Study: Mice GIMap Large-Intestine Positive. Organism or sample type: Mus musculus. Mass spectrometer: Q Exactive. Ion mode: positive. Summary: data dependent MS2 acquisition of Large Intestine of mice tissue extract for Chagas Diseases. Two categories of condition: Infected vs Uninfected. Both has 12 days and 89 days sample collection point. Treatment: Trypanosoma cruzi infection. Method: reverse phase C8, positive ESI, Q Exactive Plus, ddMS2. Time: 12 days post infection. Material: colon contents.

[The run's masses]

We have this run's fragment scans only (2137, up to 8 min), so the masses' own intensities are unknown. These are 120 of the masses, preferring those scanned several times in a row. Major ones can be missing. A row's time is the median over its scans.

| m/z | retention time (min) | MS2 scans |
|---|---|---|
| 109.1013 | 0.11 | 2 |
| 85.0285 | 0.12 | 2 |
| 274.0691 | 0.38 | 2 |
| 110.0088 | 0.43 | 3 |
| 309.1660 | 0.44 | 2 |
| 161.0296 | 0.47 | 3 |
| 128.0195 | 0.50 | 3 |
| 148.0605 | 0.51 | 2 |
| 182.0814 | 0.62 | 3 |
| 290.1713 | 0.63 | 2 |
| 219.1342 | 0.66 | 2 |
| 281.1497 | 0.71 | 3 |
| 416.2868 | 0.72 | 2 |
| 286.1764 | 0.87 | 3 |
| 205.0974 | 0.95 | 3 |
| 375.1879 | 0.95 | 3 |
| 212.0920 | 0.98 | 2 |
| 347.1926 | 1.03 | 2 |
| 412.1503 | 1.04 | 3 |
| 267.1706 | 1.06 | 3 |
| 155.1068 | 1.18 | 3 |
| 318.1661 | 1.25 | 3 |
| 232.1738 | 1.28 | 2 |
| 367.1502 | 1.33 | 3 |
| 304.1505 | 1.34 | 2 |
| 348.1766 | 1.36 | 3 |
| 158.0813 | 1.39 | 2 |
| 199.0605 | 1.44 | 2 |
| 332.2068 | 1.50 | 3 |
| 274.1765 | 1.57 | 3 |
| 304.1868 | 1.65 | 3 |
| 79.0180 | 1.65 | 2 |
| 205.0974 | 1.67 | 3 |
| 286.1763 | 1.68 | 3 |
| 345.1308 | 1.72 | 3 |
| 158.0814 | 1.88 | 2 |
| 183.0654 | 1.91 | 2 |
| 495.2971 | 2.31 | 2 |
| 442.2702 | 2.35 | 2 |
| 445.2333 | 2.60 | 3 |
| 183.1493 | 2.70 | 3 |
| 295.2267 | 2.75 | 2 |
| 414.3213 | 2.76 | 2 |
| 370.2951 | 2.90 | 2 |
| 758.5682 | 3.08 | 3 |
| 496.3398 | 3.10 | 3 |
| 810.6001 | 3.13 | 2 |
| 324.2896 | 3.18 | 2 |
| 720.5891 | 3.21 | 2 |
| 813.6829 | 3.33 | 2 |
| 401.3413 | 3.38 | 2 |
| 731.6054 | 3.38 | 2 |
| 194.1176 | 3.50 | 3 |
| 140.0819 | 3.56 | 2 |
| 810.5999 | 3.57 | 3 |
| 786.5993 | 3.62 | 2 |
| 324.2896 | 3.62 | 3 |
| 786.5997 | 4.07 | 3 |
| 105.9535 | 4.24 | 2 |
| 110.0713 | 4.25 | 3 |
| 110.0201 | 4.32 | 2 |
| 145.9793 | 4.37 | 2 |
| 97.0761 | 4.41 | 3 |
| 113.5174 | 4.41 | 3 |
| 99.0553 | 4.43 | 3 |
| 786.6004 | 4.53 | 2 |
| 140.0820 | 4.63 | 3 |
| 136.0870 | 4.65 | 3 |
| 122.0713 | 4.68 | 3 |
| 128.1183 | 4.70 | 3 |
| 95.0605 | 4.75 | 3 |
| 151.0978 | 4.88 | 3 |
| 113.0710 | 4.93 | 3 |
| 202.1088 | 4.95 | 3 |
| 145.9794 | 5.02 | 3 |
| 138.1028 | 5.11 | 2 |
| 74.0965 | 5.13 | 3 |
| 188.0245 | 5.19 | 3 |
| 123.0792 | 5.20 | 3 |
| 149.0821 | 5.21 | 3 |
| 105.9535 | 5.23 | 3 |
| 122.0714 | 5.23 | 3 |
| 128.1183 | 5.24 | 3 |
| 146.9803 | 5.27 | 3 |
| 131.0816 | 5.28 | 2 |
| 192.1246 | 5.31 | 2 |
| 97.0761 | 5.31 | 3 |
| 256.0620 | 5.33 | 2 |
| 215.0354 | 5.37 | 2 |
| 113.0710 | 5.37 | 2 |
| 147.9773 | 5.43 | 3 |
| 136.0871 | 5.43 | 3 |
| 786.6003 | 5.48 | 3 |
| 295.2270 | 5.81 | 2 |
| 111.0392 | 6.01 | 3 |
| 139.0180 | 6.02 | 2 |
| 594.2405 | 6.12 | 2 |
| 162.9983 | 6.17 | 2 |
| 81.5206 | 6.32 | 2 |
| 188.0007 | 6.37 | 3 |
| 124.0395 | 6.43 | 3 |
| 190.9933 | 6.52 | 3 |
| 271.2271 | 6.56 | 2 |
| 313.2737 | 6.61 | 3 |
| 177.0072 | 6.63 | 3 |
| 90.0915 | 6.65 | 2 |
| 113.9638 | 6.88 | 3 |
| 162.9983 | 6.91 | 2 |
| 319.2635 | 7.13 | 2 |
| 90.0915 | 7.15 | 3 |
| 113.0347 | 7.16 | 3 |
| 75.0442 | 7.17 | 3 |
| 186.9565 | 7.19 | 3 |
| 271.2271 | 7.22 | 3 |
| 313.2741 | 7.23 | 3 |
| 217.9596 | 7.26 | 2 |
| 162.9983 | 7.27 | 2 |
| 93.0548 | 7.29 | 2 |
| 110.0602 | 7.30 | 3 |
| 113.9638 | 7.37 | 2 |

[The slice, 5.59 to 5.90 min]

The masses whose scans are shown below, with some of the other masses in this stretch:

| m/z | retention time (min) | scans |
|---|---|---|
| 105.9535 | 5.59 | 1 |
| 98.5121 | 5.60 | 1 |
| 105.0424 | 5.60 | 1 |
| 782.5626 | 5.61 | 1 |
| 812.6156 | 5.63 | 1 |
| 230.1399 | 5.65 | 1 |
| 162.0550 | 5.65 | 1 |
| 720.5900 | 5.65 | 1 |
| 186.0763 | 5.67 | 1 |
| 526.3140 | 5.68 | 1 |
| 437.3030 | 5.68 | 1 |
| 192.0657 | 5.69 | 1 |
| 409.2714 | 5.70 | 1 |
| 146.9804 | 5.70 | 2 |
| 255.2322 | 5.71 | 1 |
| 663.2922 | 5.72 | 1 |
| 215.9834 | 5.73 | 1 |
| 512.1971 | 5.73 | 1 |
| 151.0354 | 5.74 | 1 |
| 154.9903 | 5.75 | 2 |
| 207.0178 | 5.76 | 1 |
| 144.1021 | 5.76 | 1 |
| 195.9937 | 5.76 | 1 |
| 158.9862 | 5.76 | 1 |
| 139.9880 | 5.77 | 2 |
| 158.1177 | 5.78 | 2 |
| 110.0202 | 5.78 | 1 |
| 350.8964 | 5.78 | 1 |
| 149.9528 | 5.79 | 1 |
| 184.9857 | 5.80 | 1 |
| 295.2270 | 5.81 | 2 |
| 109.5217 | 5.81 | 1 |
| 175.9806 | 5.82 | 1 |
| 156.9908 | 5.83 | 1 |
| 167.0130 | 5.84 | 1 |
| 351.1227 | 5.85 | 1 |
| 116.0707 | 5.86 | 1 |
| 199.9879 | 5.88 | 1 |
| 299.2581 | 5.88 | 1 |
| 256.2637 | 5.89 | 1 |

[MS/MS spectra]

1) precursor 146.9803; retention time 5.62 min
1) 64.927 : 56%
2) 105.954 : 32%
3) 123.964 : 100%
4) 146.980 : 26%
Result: Likely inorganic or metal-containing ion.

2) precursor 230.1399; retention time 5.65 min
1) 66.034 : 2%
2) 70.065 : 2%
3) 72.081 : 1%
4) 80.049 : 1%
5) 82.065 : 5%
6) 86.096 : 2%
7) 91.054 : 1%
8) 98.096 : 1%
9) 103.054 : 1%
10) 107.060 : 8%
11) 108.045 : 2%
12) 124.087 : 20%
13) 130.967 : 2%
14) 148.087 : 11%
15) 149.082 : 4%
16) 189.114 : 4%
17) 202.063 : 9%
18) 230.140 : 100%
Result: The ion is C12H16N5+. Likely class: Diazines.
Annotated peaks: 230.140: C12H16N5+ precursor; 189.114: C10H13N4+; 149.082: C7H9N4+; 148.087: C8H10N3+; 124.087: C6H10N3+; 107.060: C6H7N2+; 103.054: C8H7+; 98.096: C6H12N+; 91.054: C7H7+; 86.096: C5H12N+; 82.065: C5H8N+; 80.049: C5H6N+; 72.081: C4H10N+; 70.065: C4H8N+; 66.034: C4H4N+

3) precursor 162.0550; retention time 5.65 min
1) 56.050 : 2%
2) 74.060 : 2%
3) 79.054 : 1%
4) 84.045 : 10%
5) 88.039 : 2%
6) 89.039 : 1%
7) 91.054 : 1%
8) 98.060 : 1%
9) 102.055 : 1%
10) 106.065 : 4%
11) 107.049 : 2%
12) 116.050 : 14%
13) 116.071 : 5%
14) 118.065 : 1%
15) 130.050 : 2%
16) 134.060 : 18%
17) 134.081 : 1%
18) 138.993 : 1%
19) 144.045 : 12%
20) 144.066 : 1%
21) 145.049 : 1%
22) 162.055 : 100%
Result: Ion C9H8NO2+, likely [M+H]+ of C9H7NO2; structure open.
Annotated peaks: 162.055: C9H8NO2+ precursor; 144.045: C9H6NO+; 134.060: C8H8NO+; 118.065: C8H8N+; 116.050: C8H6N+; 107.049: C7H7O+; 106.065: C7H8N+; 91.054: C7H7+; 89.039: C7H5+; 79.054: C6H7+
Ranked candidates for C9H7NO2 [M+H]+: 7% 2,8-Quinolinediol, O=c1ccc2cccc(O)c2[nH]1; 7% Quinoline-4,8-diol, Oc1ccnc2c(O)cccc12; 4% 3-hydroxy-1H-quinolin-2-one, O=c1[nH]c2ccccc2cc1O; 4% 4,6-Dihydroxyquinoline, O=c1cc[nH]c2ccc(O)cc12; 3% 1,5-isoquinolinediol, O=c1[nH]ccc2c(O)cccc12; 75% not listed

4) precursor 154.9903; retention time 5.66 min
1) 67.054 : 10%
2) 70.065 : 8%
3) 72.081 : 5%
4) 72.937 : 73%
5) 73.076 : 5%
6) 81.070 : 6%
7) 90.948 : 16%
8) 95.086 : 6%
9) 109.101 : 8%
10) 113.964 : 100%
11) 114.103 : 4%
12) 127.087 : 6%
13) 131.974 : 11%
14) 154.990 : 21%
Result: Reads as iron adduct ion (FeC4H7N2O+).

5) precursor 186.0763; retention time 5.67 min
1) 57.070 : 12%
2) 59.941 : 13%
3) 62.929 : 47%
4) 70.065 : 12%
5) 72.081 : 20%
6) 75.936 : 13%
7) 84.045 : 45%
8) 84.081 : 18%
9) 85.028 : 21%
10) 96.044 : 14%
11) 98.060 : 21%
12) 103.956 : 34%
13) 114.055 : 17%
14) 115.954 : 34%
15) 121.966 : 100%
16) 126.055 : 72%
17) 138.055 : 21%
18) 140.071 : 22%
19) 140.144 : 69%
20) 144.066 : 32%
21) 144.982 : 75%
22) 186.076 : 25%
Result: Best ion formula, uncertain: C8H12NO4+.

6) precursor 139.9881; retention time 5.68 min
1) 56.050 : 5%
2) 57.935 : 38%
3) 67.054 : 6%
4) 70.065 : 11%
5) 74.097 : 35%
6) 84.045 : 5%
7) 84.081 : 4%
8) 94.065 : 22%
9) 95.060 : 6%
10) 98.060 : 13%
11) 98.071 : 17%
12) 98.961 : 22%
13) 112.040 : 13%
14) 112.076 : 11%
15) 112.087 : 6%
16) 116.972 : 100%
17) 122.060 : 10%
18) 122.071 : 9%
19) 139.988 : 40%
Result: Likely inorganic or metal-containing ion. This scan alone may not settle the call.

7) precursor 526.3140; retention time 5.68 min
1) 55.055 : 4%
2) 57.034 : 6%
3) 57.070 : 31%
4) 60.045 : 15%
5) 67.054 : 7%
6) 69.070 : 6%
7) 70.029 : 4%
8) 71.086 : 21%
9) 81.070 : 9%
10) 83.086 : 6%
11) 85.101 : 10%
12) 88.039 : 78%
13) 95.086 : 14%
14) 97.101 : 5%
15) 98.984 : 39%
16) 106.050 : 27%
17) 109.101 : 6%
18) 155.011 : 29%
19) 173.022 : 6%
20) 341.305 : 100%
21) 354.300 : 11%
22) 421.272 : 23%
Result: Tentatively the lipid LPS 18:0 (C24H48NO9P, [M+H]+).
Annotated peaks: 421.272: C21H42O6P+; 354.300: C21H40NO3+; 341.305: C21H41O3+; 173.022: C3H10O6P+; 155.011: C3H8O5P+; 109.101: C8H13+; 106.050: C3H8NO3+; 98.984: H4O4P+; 97.101: C7H13+; 95.086: C7H11+; 88.039: C3H6NO2+; 85.101: C6H13+; 83.086: C6H11+; 81.070: C6H9+; 71.086: C5H11+; 70.029: C3H4NO+; 69.070: C5H9+; 67.054: C5H7+; 60.045: C2H6NO+; 57.070: C4H9+; 57.034: C3H5O+; 55.055: C4H7+

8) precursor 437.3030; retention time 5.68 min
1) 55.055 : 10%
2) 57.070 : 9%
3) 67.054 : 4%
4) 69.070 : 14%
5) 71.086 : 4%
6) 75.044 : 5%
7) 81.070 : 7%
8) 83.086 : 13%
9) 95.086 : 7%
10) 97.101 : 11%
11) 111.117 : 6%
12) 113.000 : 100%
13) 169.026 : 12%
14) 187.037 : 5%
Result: Ion C22H46O6P+, likely [M+H]+ of C22H45O6P; structure open. Likely class: Glycerophospholipids.
Annotated peaks: 187.037: C4H12O6P+; 169.026: C4H10O5P+; 113.000: CH6O4P+; 111.117: C8H15+; 97.101: C7H13+; 95.086: C7H11+; 83.086: C6H11+; 81.070: C6H9+; 75.044: C3H7O2+; 71.086: C5H11+; 69.070: C5H9+; 67.054: C5H7+; 57.070: C4H9+; 55.055: C4H7+
Ranked candidates for C22H45O6P [M+H]+: 18% CCCCCCCCC=CCCCCCCCCOCC(O)COP(=O)(O)OC (in silico); 82% not listed

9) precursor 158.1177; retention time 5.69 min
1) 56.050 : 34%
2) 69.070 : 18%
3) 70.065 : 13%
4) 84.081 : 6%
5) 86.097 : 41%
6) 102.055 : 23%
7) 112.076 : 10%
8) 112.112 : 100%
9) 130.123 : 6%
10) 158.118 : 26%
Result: Ion C8H16NO2+, likely [M+H]+ of C8H15NO2; structure open. Likely class: Carboxylic acids and derivatives.
Annotated peaks: 158.118: C8H16NO2+ precursor; 130.123: C7H16NO+; 112.112: C7H14N+; 112.076: C6H10NO+; 102.055: C4H8NO2+; 86.097: C5H12N+; 84.081: C5H10N+; 70.065: C4H8N+; 69.070: C5H9+; 56.050: C3H6N+
Ranked candidates for C8H15NO2 [M+H]+: 13% 2-(ethenylamino)-4-methylpentanoic acid, C=CNC(CC(C)C)C(=O)O; 4% 2-methyl-4-(2-methylpropyl)-1,3-oxazolidin-5-one, CC(C)CC1NC(C)OC1=O; 83% not listed

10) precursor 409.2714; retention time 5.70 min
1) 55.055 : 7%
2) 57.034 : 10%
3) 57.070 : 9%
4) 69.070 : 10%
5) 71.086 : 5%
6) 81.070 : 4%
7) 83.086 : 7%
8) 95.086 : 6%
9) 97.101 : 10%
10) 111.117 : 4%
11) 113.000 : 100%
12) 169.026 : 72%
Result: Ion C20H42O6P+, likely [M+H]+ of C20H41O6P; structure open.
Annotated peaks: 169.026: C4H10O5P+; 113.000: CH6O4P+; 111.117: C8H15+; 97.101: C7H13+; 95.086: C7H11+; 83.086: C6H11+; 81.070: C6H9+; 71.086: C5H11+; 69.070: C5H9+; 57.070: C4H9+; 57.034: C3H5O+; 55.055: C4H7+
Ranked candidates for C20H41O6P [M+H]+: 19% CCCCCCCCCCCCCCCC1OCC(COP(=O)(O)OC)O1 (in silico); 81% not listed

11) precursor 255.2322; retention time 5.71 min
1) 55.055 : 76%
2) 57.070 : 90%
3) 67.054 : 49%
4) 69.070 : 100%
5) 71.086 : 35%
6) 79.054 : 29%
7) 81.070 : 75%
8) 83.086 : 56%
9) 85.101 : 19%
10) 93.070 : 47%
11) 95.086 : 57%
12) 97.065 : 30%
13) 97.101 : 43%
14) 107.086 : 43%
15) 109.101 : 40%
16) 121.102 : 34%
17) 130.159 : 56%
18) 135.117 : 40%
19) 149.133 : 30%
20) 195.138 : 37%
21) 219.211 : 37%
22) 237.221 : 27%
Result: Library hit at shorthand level: FA 16:1 | C16H30O2 | [M+H]+. (fatty acid).
Annotated peaks: 219.211: C16H27+; 135.117: C10H15+; 121.102: C9H13+; 109.101: C8H13+; 107.086: C8H11+; 97.101: C7H13+; 97.065: C6H9O+; 95.086: C7H11+; 93.070: C7H9+; 85.101: C6H13+; 83.086: C6H11+; 81.070: C6H9+; 79.054: C6H7+; 71.086: C5H11+; 69.070: C5H9+; 67.054: C5H7+; 57.070: C4H9+; 55.055: C4H7+

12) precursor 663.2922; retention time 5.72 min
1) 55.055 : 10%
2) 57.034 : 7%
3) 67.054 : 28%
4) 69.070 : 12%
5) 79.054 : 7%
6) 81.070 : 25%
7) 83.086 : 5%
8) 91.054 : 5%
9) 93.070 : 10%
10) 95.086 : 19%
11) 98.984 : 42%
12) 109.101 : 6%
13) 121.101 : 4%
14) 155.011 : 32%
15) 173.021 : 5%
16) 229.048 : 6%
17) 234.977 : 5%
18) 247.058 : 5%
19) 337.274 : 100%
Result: Fragments with one fitting formula: 109.101 C8H13+, 95.086 C7H11+, 93.070 C7H9+, 83.086 C6H11+, 81.070 C6H9+, 79.054 C6H7+, 69.070 C5H9+, 67.054 C5H7+, 57.034 C3H5O+, 55.055 C4H7+. Formula candidates: C34H48O11P+ 0.22. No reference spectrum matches.

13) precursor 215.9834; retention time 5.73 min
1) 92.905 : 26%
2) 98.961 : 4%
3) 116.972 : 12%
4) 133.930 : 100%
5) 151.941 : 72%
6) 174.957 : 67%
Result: Likely inorganic or metal-containing ion.

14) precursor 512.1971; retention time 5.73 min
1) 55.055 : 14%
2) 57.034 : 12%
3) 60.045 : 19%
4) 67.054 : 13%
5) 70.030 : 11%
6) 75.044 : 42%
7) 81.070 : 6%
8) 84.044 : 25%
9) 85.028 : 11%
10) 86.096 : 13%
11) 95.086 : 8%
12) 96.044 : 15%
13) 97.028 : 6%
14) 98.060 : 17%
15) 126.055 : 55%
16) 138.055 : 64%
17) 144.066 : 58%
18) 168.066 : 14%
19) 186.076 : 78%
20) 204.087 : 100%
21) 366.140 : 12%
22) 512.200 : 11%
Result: Ion C20H34NO14+, likely [M+H-H2O]+ of C20H35NO15; structure open. Likely class: Organooxygen compounds.
Annotated peaks: 512.200: C20H34NO14+ precursor; 366.140: C14H24NO10+; 204.087: C8H14NO5+; 186.076: C8H12NO4+; 168.066: C8H10NO3+; 144.066: C6H10NO3+; 138.055: C7H8NO2+; 126.055: C6H8NO2+; 98.060: C5H8NO+; 97.028: C5H5O2+; 96.044: C5H6NO+; 95.086: C7H11+; 86.096: C5H12N+; 85.028: C4H5O2+; 84.044: C4H6NO+; 81.070: C6H9+; 75.044: C3H7O2+; 70.030: C3H4NO+; 67.054: C5H7+; 60.045: C2H6NO+; 57.034: C3H5O+; 55.055: C4H7+
Ranked candidates for C20H35NO15 [M+H-H2O]+: 12% Glycan Le-X Trisaccharide, CC(=O)NC1C(O)OC(CO)C(OC2OC(CO)C(O)C(O)C2O)C1OC1OC(C)C(O)C(O)C1O; 6% globo-H, CC(=O)NC1C(O)OC(CO)C(O)C1OC1OC(CO)C(O)C(O)C1OC1OC(C)C(O)C(O)C1O; 3% Glycan Le-A Trisaccharide, CC(=O)NC1C(O)OC(CO)C(OC2OC(C)C(O)C(O)C2O)C1OC1OC(CO)C(O)C(O)C1O; 3% Glycan A-Trisaccharide, CC(=O)NC1C(OC2C(O)C(CO)OC(O)C2OC2OC(C)C(O)C(O)C2O)OC(CO)C(O)C1O; 76% not listed

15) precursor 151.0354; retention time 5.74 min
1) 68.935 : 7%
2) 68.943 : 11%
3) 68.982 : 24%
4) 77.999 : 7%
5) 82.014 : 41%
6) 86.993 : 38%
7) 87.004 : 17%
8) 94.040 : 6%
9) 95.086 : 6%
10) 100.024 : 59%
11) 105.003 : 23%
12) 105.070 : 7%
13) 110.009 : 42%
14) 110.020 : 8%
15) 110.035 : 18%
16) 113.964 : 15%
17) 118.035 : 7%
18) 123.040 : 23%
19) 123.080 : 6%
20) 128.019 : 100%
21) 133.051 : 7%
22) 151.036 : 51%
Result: Reads as magnesium adduct ion (MgC5H7N2O2+).

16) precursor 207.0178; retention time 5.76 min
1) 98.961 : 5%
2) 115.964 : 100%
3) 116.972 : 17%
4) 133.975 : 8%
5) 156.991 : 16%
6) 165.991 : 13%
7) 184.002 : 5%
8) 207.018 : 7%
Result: Likely inorganic or metal-containing ion.

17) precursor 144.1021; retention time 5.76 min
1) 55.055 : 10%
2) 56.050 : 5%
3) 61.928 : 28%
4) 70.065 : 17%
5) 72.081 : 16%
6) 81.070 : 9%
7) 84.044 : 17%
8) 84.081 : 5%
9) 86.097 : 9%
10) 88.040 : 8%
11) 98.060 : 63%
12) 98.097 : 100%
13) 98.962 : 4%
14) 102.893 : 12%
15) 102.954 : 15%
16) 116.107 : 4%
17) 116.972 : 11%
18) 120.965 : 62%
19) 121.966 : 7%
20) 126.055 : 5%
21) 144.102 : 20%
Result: The ion is C7H14NO2+.
Annotated peaks: 144.102: C7H14NO2+ precursor; 116.107: C6H14NO+; 98.097: C6H12N+; 98.060: C5H8NO+; 88.040: C3H6NO2+; 86.097: C5H12N+; 84.081: C5H10N+; 84.044: C4H6NO+; 81.070: C6H9+; 72.081: C4H10N+; 70.065: C4H8N+; 56.050: C3H6N+; 55.055: C4H7+

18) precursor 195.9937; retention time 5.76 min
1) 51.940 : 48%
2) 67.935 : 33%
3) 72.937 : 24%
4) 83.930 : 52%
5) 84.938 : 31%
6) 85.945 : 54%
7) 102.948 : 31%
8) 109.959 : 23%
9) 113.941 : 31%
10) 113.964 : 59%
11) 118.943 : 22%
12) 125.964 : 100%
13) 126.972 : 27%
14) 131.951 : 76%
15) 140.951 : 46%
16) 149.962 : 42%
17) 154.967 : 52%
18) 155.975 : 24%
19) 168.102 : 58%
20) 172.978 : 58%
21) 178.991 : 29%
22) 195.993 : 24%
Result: Likely inorganic or metal-containing ion.

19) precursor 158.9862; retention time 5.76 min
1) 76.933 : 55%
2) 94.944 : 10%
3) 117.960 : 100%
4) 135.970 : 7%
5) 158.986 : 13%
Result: Likely inorganic or metal-containing ion.

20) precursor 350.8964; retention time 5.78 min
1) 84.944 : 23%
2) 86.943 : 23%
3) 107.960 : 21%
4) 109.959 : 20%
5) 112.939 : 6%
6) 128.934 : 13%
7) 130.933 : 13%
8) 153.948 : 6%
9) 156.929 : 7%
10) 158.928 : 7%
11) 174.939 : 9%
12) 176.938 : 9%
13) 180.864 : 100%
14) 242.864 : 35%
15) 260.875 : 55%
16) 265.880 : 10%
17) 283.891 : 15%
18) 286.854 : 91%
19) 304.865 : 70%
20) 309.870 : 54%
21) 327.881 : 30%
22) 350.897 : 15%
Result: Likely inorganic or metal-containing ion.

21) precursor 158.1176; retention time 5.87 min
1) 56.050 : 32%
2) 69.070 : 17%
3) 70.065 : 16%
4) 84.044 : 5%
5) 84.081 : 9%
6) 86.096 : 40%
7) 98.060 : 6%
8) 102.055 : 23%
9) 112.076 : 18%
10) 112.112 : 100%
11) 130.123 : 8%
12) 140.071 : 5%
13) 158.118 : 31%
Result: Ion C8H16NO2+, likely [M+H]+ of C8H15NO2; structure open.
Annotated peaks: 158.118: C8H16NO2+ precursor; 130.123: C7H16NO+; 112.112: C7H14N+; 112.076: C6H10NO+; 102.055: C4H8NO2+; 98.060: C5H8NO+; 86.096: C5H12N+; 84.081: C5H10N+; 84.044: C4H6NO+; 70.065: C4H8N+; 69.070: C5H9+; 56.050: C3H6N+
Ranked candidates for C8H15NO2 [M+H]+: 13% 2-(ethenylamino)-4-methylpentanoic acid, C=CNC(CC(C)C)C(=O)O; 4% 2-methyl-4-(2-methylpropyl)-1,3-oxazolidin-5-one, CC(C)CC1NC(C)OC1=O; 83% not listed

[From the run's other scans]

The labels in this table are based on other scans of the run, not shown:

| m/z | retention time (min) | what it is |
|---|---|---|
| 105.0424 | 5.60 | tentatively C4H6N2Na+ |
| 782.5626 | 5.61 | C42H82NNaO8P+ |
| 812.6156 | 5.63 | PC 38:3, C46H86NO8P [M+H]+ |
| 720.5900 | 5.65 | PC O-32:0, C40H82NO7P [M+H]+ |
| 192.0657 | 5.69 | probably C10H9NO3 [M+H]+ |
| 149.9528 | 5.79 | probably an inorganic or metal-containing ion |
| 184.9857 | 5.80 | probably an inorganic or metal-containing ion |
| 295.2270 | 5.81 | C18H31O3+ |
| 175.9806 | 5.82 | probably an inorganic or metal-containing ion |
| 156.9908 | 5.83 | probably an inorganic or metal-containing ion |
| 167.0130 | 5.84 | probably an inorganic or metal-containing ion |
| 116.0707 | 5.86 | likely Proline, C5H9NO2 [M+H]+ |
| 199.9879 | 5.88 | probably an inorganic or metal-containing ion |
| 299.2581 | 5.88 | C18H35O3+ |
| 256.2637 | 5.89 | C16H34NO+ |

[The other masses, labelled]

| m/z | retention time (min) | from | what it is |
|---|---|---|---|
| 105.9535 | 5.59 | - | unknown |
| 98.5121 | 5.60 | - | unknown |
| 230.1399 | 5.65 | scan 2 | C12H16N5+ |
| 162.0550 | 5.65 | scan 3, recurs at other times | probably C9H7NO2 [M+H]+ (perhaps background, or a peak's tail) |
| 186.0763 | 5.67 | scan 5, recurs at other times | tentatively C8H12NO4+ (perhaps background, or a peak's tail) |
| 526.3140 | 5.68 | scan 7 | tentatively LPS 18:0, C24H48NO9P [M+H]+ |
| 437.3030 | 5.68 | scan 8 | probably C22H45O6P [M+H]+ |
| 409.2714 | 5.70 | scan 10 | probably C20H41O6P [M+H]+ |
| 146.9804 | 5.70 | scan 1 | probably an inorganic or metal-containing ion |
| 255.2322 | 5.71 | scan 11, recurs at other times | putatively FA 16:1, C16H30O2 [M+H]+ (perhaps background, or a peak's tail) |
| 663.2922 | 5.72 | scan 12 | unknown |
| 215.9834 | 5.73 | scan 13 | probably an inorganic or metal-containing ion |
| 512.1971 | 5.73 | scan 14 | probably C20H35NO15 [M+H-H2O]+ |
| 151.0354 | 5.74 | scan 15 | probably a magnesium adduct ion |
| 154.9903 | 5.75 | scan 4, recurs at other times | probably an iron adduct ion (perhaps background, or a peak's tail) |
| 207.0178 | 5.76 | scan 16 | probably an inorganic or metal-containing ion |
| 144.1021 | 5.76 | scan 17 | C7H14NO2+ |
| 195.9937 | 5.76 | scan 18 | probably an inorganic or metal-containing ion |
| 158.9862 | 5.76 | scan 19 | probably an inorganic or metal-containing ion |
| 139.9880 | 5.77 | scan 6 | probably an inorganic or metal-containing ion |
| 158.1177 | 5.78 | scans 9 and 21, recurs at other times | probably C8H15NO2 [M+H]+ (perhaps background, or a peak's tail) |
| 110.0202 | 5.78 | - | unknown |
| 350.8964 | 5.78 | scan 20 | probably an inorganic or metal-containing ion |
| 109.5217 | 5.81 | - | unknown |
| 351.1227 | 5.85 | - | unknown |